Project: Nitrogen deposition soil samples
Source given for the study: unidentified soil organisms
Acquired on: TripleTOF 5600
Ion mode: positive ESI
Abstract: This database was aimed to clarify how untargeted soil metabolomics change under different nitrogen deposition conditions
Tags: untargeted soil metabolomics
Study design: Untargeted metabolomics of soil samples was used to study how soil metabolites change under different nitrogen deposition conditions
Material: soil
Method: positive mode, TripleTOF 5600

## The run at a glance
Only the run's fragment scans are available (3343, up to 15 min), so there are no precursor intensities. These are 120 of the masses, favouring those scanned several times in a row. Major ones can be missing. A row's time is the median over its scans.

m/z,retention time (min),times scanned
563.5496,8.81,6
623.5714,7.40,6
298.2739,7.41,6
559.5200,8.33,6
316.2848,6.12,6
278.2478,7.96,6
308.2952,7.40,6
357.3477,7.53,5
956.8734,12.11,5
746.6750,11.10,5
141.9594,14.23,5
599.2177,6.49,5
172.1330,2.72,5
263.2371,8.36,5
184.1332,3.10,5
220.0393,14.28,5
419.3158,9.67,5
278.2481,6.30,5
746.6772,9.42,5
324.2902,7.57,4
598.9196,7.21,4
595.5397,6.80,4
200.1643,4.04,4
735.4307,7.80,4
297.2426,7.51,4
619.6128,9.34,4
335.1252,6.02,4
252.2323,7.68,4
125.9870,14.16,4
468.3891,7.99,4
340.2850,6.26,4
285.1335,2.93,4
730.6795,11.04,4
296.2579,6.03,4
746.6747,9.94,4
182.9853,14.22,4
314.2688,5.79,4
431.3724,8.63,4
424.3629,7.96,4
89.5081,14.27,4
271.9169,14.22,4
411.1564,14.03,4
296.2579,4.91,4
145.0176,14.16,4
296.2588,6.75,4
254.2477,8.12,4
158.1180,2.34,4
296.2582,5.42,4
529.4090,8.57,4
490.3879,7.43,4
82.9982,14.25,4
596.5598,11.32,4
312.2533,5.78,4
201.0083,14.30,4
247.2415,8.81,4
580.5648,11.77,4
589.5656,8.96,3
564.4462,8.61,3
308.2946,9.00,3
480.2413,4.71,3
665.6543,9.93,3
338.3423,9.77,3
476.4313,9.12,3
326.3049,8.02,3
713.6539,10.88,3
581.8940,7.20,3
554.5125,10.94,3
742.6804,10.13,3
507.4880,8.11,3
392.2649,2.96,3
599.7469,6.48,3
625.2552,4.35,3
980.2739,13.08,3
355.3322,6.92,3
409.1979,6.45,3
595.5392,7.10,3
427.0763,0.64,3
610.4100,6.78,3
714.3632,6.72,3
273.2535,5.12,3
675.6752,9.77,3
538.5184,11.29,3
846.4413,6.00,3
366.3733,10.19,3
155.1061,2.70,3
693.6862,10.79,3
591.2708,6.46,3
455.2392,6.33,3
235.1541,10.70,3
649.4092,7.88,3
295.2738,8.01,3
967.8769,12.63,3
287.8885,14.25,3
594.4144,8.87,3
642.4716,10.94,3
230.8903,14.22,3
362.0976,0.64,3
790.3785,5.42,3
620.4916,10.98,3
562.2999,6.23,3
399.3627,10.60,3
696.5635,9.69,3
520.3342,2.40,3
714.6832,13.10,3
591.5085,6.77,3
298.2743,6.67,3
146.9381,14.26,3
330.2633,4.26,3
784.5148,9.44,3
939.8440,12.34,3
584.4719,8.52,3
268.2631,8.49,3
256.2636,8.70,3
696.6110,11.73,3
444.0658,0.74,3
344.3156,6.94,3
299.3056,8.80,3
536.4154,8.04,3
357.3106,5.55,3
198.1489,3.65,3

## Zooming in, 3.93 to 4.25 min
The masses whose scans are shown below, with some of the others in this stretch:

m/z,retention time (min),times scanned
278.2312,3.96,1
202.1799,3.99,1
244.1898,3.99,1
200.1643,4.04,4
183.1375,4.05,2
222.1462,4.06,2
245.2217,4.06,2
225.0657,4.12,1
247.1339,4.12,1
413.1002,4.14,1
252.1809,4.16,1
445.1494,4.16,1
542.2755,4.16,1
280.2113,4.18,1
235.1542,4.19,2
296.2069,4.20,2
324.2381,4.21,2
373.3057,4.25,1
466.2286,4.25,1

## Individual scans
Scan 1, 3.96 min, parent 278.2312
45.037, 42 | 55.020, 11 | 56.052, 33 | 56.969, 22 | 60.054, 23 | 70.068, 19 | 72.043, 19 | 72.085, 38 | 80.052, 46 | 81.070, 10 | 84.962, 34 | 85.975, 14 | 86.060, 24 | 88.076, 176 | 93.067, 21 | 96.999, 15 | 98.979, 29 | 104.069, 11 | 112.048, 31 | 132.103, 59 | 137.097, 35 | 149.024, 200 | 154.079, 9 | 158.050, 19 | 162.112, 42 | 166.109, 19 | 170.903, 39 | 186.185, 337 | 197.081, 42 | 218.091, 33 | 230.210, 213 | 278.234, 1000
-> Tentative composition C14H32NO4+. This scan alone may not settle the call.

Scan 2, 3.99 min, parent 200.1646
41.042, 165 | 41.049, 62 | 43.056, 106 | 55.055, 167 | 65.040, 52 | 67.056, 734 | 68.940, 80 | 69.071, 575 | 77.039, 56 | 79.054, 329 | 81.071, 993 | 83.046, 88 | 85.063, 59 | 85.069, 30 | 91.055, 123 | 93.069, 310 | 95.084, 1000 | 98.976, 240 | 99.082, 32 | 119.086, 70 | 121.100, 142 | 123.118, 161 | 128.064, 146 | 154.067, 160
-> Ion formula C11H22NO2+; adduct and structure open. This scan alone may not settle the call.

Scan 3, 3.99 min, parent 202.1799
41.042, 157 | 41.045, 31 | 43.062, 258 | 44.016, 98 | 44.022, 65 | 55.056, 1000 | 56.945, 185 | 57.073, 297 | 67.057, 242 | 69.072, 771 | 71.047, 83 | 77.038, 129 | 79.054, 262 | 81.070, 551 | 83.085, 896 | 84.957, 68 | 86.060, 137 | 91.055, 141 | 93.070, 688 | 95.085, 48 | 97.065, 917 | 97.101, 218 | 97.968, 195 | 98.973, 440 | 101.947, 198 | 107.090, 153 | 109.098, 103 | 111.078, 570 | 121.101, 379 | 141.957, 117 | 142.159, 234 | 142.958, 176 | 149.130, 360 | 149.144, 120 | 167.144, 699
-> Losses from the precursor: C2H4O2 to 142.159. Small ions: 142.159 C9H20N+, 97.101 C7H13+, 86.060 C4H8NO+, 83.085 C6H11+.

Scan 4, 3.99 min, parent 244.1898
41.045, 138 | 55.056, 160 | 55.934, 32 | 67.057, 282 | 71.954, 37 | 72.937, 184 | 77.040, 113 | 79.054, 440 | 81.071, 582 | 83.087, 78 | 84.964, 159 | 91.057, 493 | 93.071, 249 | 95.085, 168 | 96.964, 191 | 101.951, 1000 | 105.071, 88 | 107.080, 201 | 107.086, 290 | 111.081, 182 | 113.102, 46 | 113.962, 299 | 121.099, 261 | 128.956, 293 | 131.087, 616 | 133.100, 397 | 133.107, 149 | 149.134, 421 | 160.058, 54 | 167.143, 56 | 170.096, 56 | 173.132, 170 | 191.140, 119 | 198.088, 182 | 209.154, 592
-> Tentative composition C13H26NO3+. Much of the strong signal is not assigned to this ion.

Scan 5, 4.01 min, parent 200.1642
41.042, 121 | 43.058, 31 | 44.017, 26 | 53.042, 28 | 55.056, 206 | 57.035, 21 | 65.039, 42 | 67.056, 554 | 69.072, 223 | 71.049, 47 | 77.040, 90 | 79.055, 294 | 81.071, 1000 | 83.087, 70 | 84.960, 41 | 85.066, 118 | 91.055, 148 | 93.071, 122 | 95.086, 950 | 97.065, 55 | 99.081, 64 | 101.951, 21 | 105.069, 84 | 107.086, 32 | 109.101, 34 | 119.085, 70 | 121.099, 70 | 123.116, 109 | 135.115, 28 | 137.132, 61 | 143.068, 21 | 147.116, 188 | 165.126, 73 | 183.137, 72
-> Ion formula C11H22NO2+; adduct and structure open.
Peak formulas, by exact mass:
65.039 C5H5+
71.049 C4H7O+
77.040 C6H5+
79.055 C6H7+
81.071 C6H9+
85.066 C5H9O+
91.055 C7H7+
93.071 C7H9+
95.086 C7H11+
97.065 C6H9O+
99.081 C6H11O+
105.069 C8H9+
119.085 C9H11+
123.116 C9H15+ (C2H7NO2 lost)
137.132 C10H17+ (CH5NO2 lost)
147.116 C11H15+ (2 H2O + NH3 lost)
165.126 C11H17O+ (H2O + NH3 lost)

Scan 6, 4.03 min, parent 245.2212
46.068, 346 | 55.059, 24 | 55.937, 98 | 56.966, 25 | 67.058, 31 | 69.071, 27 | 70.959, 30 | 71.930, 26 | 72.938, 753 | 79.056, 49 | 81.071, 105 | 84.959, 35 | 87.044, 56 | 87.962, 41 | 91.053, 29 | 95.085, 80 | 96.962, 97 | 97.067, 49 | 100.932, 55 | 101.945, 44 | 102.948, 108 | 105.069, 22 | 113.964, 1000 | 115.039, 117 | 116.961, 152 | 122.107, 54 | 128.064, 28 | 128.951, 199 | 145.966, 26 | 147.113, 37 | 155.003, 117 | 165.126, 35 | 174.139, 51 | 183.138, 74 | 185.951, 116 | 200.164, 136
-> Losses from the precursor: C2H7N to 200.164. Small ions: 87.044 C4H7O2+.

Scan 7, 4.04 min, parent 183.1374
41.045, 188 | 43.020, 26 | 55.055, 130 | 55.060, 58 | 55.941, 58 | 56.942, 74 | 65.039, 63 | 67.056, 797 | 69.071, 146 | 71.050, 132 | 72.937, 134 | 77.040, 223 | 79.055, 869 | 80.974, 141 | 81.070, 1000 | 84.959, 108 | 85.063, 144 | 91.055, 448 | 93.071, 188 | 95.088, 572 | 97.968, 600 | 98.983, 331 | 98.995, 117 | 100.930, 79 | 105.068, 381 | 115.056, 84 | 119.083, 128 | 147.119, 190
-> Ion formula C11H19O2+; adduct and structure open. This ion alone may not settle the call. Much of the strong signal is not assigned to this ion.

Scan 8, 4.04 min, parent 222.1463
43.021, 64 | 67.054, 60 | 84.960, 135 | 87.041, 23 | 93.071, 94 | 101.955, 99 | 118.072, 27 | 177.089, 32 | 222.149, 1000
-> Losses from the precursor: C2H7N to 177.089. Small ions: 67.054 C5H7+.

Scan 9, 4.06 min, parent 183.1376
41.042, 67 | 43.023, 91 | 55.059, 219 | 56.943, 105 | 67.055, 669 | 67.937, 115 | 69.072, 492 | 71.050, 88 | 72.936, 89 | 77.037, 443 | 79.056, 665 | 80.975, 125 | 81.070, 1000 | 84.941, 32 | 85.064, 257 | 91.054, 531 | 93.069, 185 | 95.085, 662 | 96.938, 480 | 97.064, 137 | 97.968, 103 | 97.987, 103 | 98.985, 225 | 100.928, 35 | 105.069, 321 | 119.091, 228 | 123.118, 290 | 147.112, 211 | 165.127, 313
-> Ion formula C11H19O2+; adduct and structure open. This ion alone may not settle the call.

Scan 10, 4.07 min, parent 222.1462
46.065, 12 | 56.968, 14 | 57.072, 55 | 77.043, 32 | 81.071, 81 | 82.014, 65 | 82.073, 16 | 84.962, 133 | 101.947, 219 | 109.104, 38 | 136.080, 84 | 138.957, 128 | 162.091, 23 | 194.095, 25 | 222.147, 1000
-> Ion formula C11H21NNaO2+; adduct and structure open. This ion alone may not settle the call.

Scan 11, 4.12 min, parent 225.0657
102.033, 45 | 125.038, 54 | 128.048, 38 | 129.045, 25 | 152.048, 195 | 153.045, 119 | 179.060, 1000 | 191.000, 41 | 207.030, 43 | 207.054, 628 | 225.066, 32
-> C13H8N2O2, seen as [M+H]+. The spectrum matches phenazine-1-carboxylic acid, O=C(O)c1cccc2nc3ccccc3nc12 (MSI level 2). Compound class: Organoheterocyclic compounds > Diazanaphthalenes.
Peak formulas, by exact mass:
102.033 C7H4N+
129.045 C8H5N2+ (C5H4O2 lost)
179.060 C12H7N2+ (CH2O2 lost)
207.054 C13H7N2O+ (H2O lost)
225.066 precursor

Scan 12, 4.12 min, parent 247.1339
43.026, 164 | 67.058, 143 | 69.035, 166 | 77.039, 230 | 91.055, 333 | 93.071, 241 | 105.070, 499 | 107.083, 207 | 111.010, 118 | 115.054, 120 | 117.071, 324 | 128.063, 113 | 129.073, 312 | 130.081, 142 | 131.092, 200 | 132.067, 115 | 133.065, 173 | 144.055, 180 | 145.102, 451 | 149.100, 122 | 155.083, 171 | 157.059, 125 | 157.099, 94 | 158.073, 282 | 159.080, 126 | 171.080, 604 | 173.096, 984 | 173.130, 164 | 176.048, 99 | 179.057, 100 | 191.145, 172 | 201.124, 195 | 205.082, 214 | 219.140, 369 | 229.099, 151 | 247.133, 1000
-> Tentative: Leucodin (C15H18O3, [M+H]+), CC1=C2C(=O)CC(C)=C2C2OC(=O)C(C)C2CC1, or a close isomer.
Peak formulas, by exact mass:
69.035 C4H5O+
91.055 C7H7+
93.071 C7H9+
105.070 C8H9+
117.071 C9H9+
133.065 C9H9O+
145.102 C11H13+
158.073 C11H10O+•
159.080 C11H11O+ (C4H8O2 lost)
171.080 C12H11O+ (C3H8O2 lost)
173.096 C12H13O+ (C3H6O2 lost)
247.133 precursor

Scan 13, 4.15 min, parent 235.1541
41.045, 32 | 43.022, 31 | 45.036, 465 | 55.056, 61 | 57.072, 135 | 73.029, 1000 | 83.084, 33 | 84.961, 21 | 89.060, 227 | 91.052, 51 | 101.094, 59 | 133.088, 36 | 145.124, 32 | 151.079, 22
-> Ion formula C11H23O5+; adduct and structure open. This ion alone may not settle the call.
Peak formulas, by exact mass:
73.029 C3H5O2+
89.060 C4H9O2+

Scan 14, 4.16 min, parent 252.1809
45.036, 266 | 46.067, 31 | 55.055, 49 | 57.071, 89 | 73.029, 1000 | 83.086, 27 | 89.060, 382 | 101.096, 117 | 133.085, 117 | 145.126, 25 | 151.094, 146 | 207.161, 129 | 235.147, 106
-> Tentatively 2-[2-(2-butoxyethoxy)ethoxy]ethyl formate, CCCCOCCOCCOCCOC=O or a related isomer (C11H22O5, [M+NH4]+). Class: Carboxylic acids and derivatives.
Peak formulas, by exact mass:
55.055 C4H7+
73.029 C3H5O2+
89.060 C4H9O2+
101.096 C6H13O+
133.085 C6H13O3+
Structure candidates for C11H22O5 [M+NH4]+, most likely first:
2-[2-(2-butoxyethoxy)ethoxy]ethyl formate, CCCCOCCOCCOCCOC=O: 0.42
none of these: 0.58

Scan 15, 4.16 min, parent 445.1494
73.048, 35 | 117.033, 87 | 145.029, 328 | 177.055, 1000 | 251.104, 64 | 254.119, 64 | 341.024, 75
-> [M+H]+ of C23H24O9; best candidate, uncertain: Diferuloyl glycerol, COc1cc(C=CC(=O)OCC(O)COC(=O)C=Cc2ccc(O)c(OC)c2)ccc1O. Class: Cinnamic acids and derivatives.
Peak formulas, by exact mass:
117.033 C8H5O+
145.029 C9H5O2+
177.055 C10H9O3+
Structure candidates for C23H24O9 [M+H]+, most likely first:
Diferuloyl glycerol, COc1cc(C=CC(=O)OCC(O)COC(=O)C=Cc2ccc(O)c(OC)c2)ccc1O: 0.59
1,2-diferuloyl-glycerol, COc1cc(C=CC(=O)OCC(CO)OC(=O)C=Cc2ccc(O)c(OC)c2)ccc1O: 0.26
none of these: 0.15

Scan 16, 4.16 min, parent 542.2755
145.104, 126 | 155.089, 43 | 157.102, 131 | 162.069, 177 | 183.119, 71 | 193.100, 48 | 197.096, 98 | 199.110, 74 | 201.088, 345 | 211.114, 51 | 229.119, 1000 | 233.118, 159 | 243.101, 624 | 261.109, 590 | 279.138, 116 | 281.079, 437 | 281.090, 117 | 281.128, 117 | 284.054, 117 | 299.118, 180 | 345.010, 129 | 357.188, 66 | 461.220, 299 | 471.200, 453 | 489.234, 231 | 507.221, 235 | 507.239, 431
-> Ion formula C30H40NO8+; adduct and structure open. This scan alone may not settle the call.
Peak formulas, by exact mass:
157.102 C12H13+
162.069 C10H10O2+•
193.100 C15H13+
197.096 C14H13O+
233.118 C14H17O3+
243.101 C15H15O3+
279.138 C19H19O2+
281.079 C17H13O4+
281.090 C13H15NO6+•
284.054 C12H12O8+•
471.200 C26H31O8+ (C4H9N lost)
489.234 C26H35NO8+•
507.239 C30H35O7+ (H2O + NH3 lost)

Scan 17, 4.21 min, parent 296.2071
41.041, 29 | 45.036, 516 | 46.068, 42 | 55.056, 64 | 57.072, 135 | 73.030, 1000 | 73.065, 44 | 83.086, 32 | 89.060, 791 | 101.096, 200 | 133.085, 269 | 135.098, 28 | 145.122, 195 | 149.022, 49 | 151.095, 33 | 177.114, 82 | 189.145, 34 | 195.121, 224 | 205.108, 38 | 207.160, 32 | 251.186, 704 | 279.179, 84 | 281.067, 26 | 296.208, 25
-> Ion C13H30NO6+, likely [M+NH4]+ of C13H26O6; structure open.
Peak formulas, by exact mass:
73.030 C3H5O2+
73.065 C4H9O+
89.060 C4H9O2+
101.096 C6H13O+
133.085 C6H13O3+
145.122 C8H17O2+
251.186 C12H27O5+ (CH3NO lost)
279.179 C13H27O6+ (NH3 lost)
296.208 precursor
Structure candidates for C13H26O6 [M+NH4]+, most likely first:
CCCCOCCOCCOCCOCCOC=O (in silico): 0.22
none of these: 0.78

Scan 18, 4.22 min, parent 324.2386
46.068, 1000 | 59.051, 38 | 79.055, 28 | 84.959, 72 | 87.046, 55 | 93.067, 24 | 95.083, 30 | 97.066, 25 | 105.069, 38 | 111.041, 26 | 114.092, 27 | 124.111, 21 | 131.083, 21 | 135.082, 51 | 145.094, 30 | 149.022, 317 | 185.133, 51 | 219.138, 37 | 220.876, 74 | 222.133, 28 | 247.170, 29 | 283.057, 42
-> Tentative composition C15H34NO6+. The call may need more than this one scan. Much of the strong signal is not assigned to this ion.

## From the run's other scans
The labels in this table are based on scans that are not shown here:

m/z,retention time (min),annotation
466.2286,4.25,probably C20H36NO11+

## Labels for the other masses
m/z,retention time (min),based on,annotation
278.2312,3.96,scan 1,tentatively C14H32NO4+
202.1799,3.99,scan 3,unlabelled
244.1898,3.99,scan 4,tentatively C13H26NO3+ (the spectrum may be mixed)
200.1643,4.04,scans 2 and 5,probably C11H22NO2+
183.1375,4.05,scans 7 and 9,probably C11H19O2+ (the spectrum may be mixed)
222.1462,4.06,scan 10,probably C11H21NNaO2+
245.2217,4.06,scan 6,unlabelled
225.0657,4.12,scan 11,"putatively phenazine-1-carboxylic acid, C13H8N2O2 [M+H]+"
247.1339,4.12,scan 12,"tentatively Leucodin or an isomer, C15H18O3 [M+H]+"
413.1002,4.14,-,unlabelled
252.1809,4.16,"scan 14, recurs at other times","tentatively 2-[2-(2-butoxyethoxy)ethoxy]ethyl formate or an isomer, C11H22O5 [M+NH4]+, usually a lab contaminant (perhaps background, or a peak's tail)"
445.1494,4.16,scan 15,"tentatively Diferuloyl glycerol, C23H24O9 [M+H]+"
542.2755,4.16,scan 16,probably C30H40NO8+
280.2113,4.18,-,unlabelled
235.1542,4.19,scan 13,probably C11H23O5+
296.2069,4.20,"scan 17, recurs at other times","probably C13H26O6 [M+NH4]+ (perhaps background, or a peak's tail)"
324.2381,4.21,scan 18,tentatively C15H34NO6+ (the spectrum may be mixed)
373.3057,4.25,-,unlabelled